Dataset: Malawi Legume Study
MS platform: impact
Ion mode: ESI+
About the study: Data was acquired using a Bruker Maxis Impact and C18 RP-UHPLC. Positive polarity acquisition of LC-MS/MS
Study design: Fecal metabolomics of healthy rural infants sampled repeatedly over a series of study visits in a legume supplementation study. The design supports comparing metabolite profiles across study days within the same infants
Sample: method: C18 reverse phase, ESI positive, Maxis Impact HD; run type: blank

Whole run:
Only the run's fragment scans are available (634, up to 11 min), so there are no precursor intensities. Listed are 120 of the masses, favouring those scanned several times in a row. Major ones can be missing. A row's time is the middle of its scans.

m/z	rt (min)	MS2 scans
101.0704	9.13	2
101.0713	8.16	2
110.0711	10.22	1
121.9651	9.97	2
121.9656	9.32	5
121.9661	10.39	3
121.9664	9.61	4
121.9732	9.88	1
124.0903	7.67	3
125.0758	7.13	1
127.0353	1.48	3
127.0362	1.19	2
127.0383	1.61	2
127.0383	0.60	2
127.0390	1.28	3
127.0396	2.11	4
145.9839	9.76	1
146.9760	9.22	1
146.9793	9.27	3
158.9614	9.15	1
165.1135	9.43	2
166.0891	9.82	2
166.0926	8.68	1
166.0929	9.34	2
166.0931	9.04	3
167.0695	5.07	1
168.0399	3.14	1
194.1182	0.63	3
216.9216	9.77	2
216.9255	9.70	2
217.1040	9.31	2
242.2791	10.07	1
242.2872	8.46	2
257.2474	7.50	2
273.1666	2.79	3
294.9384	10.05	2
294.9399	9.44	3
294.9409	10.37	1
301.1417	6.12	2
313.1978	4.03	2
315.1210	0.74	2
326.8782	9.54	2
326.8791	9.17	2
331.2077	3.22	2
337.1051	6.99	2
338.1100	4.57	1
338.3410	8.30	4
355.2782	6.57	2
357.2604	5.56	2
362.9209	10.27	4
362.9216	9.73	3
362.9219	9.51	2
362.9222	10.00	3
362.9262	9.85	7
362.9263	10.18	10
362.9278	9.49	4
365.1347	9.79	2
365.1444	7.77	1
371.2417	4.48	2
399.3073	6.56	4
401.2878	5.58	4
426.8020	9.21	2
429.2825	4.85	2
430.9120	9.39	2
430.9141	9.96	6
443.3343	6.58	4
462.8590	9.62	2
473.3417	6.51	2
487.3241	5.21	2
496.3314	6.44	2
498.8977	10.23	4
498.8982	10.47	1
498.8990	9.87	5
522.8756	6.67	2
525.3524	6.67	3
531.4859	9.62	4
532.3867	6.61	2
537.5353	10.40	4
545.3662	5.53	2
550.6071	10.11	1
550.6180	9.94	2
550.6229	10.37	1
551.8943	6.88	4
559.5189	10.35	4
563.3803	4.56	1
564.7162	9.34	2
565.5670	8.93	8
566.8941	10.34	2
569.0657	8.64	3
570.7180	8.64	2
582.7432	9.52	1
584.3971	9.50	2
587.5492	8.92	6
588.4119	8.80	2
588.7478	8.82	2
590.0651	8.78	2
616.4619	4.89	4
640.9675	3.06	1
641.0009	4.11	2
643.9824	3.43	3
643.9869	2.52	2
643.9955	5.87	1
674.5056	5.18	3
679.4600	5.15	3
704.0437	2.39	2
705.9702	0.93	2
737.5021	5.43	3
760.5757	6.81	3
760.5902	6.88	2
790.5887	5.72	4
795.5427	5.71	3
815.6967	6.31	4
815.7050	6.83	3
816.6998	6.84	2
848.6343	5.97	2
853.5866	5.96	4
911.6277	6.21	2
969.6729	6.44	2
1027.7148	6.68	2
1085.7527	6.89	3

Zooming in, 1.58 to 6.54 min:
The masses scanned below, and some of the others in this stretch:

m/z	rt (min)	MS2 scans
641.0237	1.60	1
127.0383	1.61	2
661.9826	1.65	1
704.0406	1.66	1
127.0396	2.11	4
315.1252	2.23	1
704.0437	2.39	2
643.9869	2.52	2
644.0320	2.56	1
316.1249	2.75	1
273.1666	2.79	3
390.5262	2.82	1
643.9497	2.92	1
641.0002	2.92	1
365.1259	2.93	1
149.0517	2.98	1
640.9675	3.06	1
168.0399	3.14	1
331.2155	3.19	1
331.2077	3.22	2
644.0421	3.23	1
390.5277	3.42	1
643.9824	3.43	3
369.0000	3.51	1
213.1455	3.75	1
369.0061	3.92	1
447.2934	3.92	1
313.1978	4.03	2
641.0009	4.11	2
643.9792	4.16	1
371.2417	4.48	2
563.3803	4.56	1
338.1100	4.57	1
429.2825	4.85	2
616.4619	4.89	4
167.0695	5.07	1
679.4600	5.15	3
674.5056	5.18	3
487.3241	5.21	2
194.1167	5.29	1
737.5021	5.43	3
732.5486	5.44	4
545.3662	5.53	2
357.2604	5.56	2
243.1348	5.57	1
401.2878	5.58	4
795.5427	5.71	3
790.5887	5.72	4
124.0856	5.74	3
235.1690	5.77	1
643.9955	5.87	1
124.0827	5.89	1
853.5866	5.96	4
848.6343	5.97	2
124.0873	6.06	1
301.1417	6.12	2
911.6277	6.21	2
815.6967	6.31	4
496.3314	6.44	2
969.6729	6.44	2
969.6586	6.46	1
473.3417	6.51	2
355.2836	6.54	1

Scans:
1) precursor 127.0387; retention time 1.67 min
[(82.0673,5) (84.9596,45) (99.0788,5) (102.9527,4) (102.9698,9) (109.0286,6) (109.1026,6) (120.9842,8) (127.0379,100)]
Ion formula probably C6H7O3+.

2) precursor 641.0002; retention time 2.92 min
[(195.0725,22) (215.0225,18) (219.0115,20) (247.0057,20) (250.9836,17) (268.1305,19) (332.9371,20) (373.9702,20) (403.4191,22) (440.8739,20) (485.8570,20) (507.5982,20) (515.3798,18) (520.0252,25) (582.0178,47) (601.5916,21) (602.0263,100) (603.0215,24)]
Unassigned.

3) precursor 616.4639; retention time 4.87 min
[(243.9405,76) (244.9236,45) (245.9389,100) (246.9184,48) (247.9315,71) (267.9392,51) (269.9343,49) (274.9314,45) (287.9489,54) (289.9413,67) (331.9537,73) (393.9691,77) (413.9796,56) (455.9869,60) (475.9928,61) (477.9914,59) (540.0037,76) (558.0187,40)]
Ion formula probably C30H66NO11+. A better scan would help confirm this. Much of the strong signal is not assigned to this ion.

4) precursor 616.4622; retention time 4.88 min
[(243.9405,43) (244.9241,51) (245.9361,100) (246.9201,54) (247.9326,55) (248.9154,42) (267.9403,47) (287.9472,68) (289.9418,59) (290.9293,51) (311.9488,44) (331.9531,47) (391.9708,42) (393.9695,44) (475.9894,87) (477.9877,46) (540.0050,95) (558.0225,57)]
Ion formula probably C30H66NO11+. A better scan would help confirm this. Much of the strong signal is not assigned to this ion.

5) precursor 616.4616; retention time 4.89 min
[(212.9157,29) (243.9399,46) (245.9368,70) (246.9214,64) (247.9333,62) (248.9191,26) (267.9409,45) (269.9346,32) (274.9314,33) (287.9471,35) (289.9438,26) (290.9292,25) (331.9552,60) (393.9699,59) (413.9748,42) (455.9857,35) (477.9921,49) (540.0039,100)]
Ion formula probably C30H66NO11+. A better scan would help confirm this. Much of the strong signal is not assigned to this ion.

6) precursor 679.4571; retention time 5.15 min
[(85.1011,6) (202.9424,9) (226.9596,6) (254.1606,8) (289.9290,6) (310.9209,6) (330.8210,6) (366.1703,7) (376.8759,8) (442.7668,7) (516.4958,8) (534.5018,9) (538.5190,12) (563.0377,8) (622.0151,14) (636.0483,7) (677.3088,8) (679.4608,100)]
Ion formula probably C33H68NaO12+. Another ion of the same compound would help confirm this.

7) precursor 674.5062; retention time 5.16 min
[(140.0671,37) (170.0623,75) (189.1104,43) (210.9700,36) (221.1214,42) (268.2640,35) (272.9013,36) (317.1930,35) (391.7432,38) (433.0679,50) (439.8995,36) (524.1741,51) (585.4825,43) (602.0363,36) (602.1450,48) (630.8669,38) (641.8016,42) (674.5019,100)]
Ion formula probably C33H72NO12+. A better scan would help confirm this. Much of the strong signal is not assigned to this ion.

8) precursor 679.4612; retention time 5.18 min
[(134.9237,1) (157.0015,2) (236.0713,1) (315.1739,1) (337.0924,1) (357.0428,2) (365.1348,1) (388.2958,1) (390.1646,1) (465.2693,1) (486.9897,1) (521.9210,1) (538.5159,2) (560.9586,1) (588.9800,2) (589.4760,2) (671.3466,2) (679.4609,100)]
Ion formula probably C33H68NaO12+. Another ion of the same compound would help confirm this.

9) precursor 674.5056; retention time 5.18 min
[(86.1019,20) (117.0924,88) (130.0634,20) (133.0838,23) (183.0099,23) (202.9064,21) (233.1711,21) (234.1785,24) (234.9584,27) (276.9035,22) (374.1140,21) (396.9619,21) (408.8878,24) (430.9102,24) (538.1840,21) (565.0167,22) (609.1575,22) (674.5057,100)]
Ion formula probably C33H72NO12+. A better scan would help confirm this. Much of the strong signal is not assigned to this ion.

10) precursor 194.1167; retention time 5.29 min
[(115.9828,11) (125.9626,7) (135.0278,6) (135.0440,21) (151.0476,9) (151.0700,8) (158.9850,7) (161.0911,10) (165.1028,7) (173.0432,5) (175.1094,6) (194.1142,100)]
Precursor loses C3H9N to 135.0440.

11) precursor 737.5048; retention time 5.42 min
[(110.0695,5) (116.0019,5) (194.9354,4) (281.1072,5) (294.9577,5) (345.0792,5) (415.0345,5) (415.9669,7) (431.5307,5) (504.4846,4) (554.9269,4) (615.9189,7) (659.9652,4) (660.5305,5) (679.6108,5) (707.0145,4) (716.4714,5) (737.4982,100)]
Ion formula C36H74NaO13+; adduct and structure open. Another ion of the same compound would help confirm this.

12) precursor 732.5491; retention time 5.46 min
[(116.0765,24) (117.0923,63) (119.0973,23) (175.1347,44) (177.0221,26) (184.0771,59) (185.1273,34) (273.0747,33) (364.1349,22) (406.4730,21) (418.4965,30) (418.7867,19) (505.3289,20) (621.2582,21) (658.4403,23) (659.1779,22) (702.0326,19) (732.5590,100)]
Ion formula probably C40H79NO8P+. A better scan would help confirm this.

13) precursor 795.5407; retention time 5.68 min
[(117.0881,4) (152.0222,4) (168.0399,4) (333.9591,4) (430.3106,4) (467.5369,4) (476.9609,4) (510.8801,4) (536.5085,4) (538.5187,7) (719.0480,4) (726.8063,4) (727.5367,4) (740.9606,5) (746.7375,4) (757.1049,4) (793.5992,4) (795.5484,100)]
Ion formula probably C39H80NaO14+. Another ion of the same compound would help confirm this.

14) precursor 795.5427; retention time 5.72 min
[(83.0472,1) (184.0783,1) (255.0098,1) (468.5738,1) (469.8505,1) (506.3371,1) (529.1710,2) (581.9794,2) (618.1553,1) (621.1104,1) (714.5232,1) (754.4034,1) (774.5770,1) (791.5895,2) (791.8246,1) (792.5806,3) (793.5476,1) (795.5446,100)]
Ion formula probably C39H80NaO14+. Another ion of the same compound would help confirm this.

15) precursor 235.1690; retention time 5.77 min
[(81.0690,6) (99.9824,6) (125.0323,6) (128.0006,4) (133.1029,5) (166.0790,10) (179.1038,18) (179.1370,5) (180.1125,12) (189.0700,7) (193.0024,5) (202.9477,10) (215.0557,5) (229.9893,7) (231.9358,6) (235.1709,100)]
Ion formula probably C15H23O2+. A better scan would help confirm this.

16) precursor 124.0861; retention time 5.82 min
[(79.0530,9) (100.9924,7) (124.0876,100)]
Ion formula C6H10N3+; adduct and structure open. A better scan would help confirm this.

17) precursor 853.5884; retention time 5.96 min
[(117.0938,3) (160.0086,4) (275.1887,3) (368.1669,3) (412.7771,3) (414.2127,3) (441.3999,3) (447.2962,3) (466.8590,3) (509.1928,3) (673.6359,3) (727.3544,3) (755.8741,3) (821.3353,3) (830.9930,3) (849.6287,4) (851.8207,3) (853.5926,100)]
Ion formula C42H86NaO15+; adduct and structure open. Another ion of the same compound would help confirm this.

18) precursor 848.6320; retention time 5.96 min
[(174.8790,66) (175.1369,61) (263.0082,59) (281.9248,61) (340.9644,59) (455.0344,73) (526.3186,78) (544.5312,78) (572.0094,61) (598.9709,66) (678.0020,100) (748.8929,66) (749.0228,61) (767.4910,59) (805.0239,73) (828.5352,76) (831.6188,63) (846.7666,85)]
Ion formula probably C42H90NO15+. Another ion of the same compound would help confirm this. Much of the strong signal is not assigned to this ion.

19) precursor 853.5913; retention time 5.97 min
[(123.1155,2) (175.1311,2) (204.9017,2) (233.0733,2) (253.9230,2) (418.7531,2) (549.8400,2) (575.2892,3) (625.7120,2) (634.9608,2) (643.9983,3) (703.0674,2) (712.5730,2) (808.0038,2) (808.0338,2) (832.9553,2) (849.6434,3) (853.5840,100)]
Ion formula probably C42H86NaO15+. Another ion of the same compound would help confirm this.

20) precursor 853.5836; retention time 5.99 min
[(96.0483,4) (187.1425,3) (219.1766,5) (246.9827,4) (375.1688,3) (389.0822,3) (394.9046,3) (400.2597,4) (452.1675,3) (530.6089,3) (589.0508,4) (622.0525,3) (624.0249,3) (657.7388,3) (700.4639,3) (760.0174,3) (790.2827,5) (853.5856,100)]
Ion formula probably C42H86NaO15+. Another ion of the same compound would help confirm this.

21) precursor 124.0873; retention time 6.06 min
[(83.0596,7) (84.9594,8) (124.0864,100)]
Ion formula C6H10N3+; adduct and structure open. A better scan would help confirm this.

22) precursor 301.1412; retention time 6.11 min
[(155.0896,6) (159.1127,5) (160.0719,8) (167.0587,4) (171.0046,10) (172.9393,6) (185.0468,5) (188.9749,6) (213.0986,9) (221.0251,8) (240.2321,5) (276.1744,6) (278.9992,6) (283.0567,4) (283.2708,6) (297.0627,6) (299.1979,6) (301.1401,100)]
Ion formula probably C16H22NaO4+. A better scan would help confirm this.

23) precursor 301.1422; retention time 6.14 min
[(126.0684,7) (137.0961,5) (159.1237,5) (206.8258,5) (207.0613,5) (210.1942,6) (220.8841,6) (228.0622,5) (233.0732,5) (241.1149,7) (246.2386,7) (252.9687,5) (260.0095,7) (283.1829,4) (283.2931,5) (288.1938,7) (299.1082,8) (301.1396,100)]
Ion formula probably C16H22NaO4+. A better scan would help confirm this.

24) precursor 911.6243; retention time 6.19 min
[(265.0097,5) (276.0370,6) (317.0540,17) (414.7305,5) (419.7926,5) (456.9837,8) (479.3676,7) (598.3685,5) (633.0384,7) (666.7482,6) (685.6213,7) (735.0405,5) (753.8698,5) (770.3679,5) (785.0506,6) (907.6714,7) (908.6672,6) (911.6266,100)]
Ion formula C45H92NaO16+; adduct and structure open. Another ion of the same compound would help confirm this.

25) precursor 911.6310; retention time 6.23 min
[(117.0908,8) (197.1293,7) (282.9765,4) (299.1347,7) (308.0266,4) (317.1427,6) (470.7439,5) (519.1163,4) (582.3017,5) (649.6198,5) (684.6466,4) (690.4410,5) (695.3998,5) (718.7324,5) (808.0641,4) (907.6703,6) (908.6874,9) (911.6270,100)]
Ion formula probably C45H92NaO16+. Another ion of the same compound would help confirm this.

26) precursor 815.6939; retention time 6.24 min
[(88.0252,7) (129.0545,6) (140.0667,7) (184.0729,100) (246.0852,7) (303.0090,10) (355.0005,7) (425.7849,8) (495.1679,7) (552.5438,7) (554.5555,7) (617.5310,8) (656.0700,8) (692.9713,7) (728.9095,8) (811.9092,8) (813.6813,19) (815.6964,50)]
Likely formula C47H95N2O6P ([M+H]+, ion C47H96N2O6P+). A better scan would help confirm this. Confidence 0.77.
Assigned peaks:
  129.0545 C6H9O3+
  184.0729 C5H15NO4P+
  617.5310 C36H74O5P+ (loss of C11H22N2O)
  815.6964 C47H96N2O6P+ precursor

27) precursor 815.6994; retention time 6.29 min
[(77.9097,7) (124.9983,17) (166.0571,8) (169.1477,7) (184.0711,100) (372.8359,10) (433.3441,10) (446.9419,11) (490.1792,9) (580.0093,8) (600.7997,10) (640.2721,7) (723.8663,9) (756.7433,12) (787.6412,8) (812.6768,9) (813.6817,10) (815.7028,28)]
Ion formula probably C47H96N2O6P+. Much of the strong signal is not assigned to this ion.

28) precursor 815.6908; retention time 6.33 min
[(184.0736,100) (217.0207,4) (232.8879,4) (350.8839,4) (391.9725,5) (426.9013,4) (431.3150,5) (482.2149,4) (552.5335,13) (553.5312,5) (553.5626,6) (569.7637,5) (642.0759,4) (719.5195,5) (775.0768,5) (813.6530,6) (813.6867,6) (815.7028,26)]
Ion formula probably C47H94N2O6P+. The selected precursor is its M+2 isotope peak. Confidence 0.51.

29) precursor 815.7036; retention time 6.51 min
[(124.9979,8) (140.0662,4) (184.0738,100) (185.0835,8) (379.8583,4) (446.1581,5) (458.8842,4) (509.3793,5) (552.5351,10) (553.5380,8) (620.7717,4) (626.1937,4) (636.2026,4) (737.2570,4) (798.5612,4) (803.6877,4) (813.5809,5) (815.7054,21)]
sphingomyelin; SM 42:1;O2; C47H95N2O6P; [M+H]+.
Assigned peaks:
  124.9979 C4HN2O3+
  184.0738 C5H15NO4P+
  552.5351 C35H70NO3+
  815.7054 C47H96N2O6P+ precursor

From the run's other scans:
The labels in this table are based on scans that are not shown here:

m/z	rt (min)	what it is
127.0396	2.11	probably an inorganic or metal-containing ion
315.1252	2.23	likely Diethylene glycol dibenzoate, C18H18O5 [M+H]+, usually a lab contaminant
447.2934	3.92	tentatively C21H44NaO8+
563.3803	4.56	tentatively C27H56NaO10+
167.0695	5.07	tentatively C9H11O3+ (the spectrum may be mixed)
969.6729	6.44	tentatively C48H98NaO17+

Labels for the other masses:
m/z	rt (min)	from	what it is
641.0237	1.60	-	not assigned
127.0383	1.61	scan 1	tentatively C6H7O3+
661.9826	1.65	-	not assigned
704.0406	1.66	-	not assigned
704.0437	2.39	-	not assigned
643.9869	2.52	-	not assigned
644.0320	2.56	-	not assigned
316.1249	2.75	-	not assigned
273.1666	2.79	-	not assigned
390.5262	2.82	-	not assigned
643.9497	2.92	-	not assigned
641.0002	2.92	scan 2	not assigned
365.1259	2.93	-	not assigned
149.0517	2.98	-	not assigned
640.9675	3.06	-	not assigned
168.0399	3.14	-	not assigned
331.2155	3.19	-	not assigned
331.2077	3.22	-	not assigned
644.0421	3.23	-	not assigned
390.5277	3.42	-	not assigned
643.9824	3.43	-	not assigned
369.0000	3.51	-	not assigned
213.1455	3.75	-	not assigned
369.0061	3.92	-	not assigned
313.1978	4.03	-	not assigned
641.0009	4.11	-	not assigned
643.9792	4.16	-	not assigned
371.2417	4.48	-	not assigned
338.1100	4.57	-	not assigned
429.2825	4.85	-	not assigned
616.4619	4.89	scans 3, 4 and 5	tentatively C30H66NO11+ (the spectrum may be mixed)
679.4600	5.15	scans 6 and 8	tentatively C33H68NaO12+
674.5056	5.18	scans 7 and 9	tentatively C33H72NO12+ (the spectrum may be mixed)
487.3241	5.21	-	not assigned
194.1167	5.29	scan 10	not assigned
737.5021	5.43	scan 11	probably C36H74NaO13+
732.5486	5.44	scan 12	tentatively C40H79NO8P+
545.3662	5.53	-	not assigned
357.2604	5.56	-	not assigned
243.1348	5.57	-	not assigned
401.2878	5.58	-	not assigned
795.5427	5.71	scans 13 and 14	tentatively C39H80NaO14+
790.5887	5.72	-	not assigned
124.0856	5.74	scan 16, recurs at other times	probably C6H10N3+ (perhaps background, or a peak's tail)
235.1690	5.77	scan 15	tentatively C15H23O2+
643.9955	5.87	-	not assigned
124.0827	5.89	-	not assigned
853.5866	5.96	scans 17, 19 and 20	probably C42H86NaO15+
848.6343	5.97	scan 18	tentatively C42H90NO15+ (the spectrum may be mixed)
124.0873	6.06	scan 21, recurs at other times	probably C6H10N3+ (perhaps background, or a peak's tail)
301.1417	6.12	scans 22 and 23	tentatively C16H22NaO4+
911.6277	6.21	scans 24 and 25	probably C45H92NaO16+
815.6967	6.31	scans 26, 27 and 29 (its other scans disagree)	SM 42:1;O2, C47H95N2O6P [M+H]+
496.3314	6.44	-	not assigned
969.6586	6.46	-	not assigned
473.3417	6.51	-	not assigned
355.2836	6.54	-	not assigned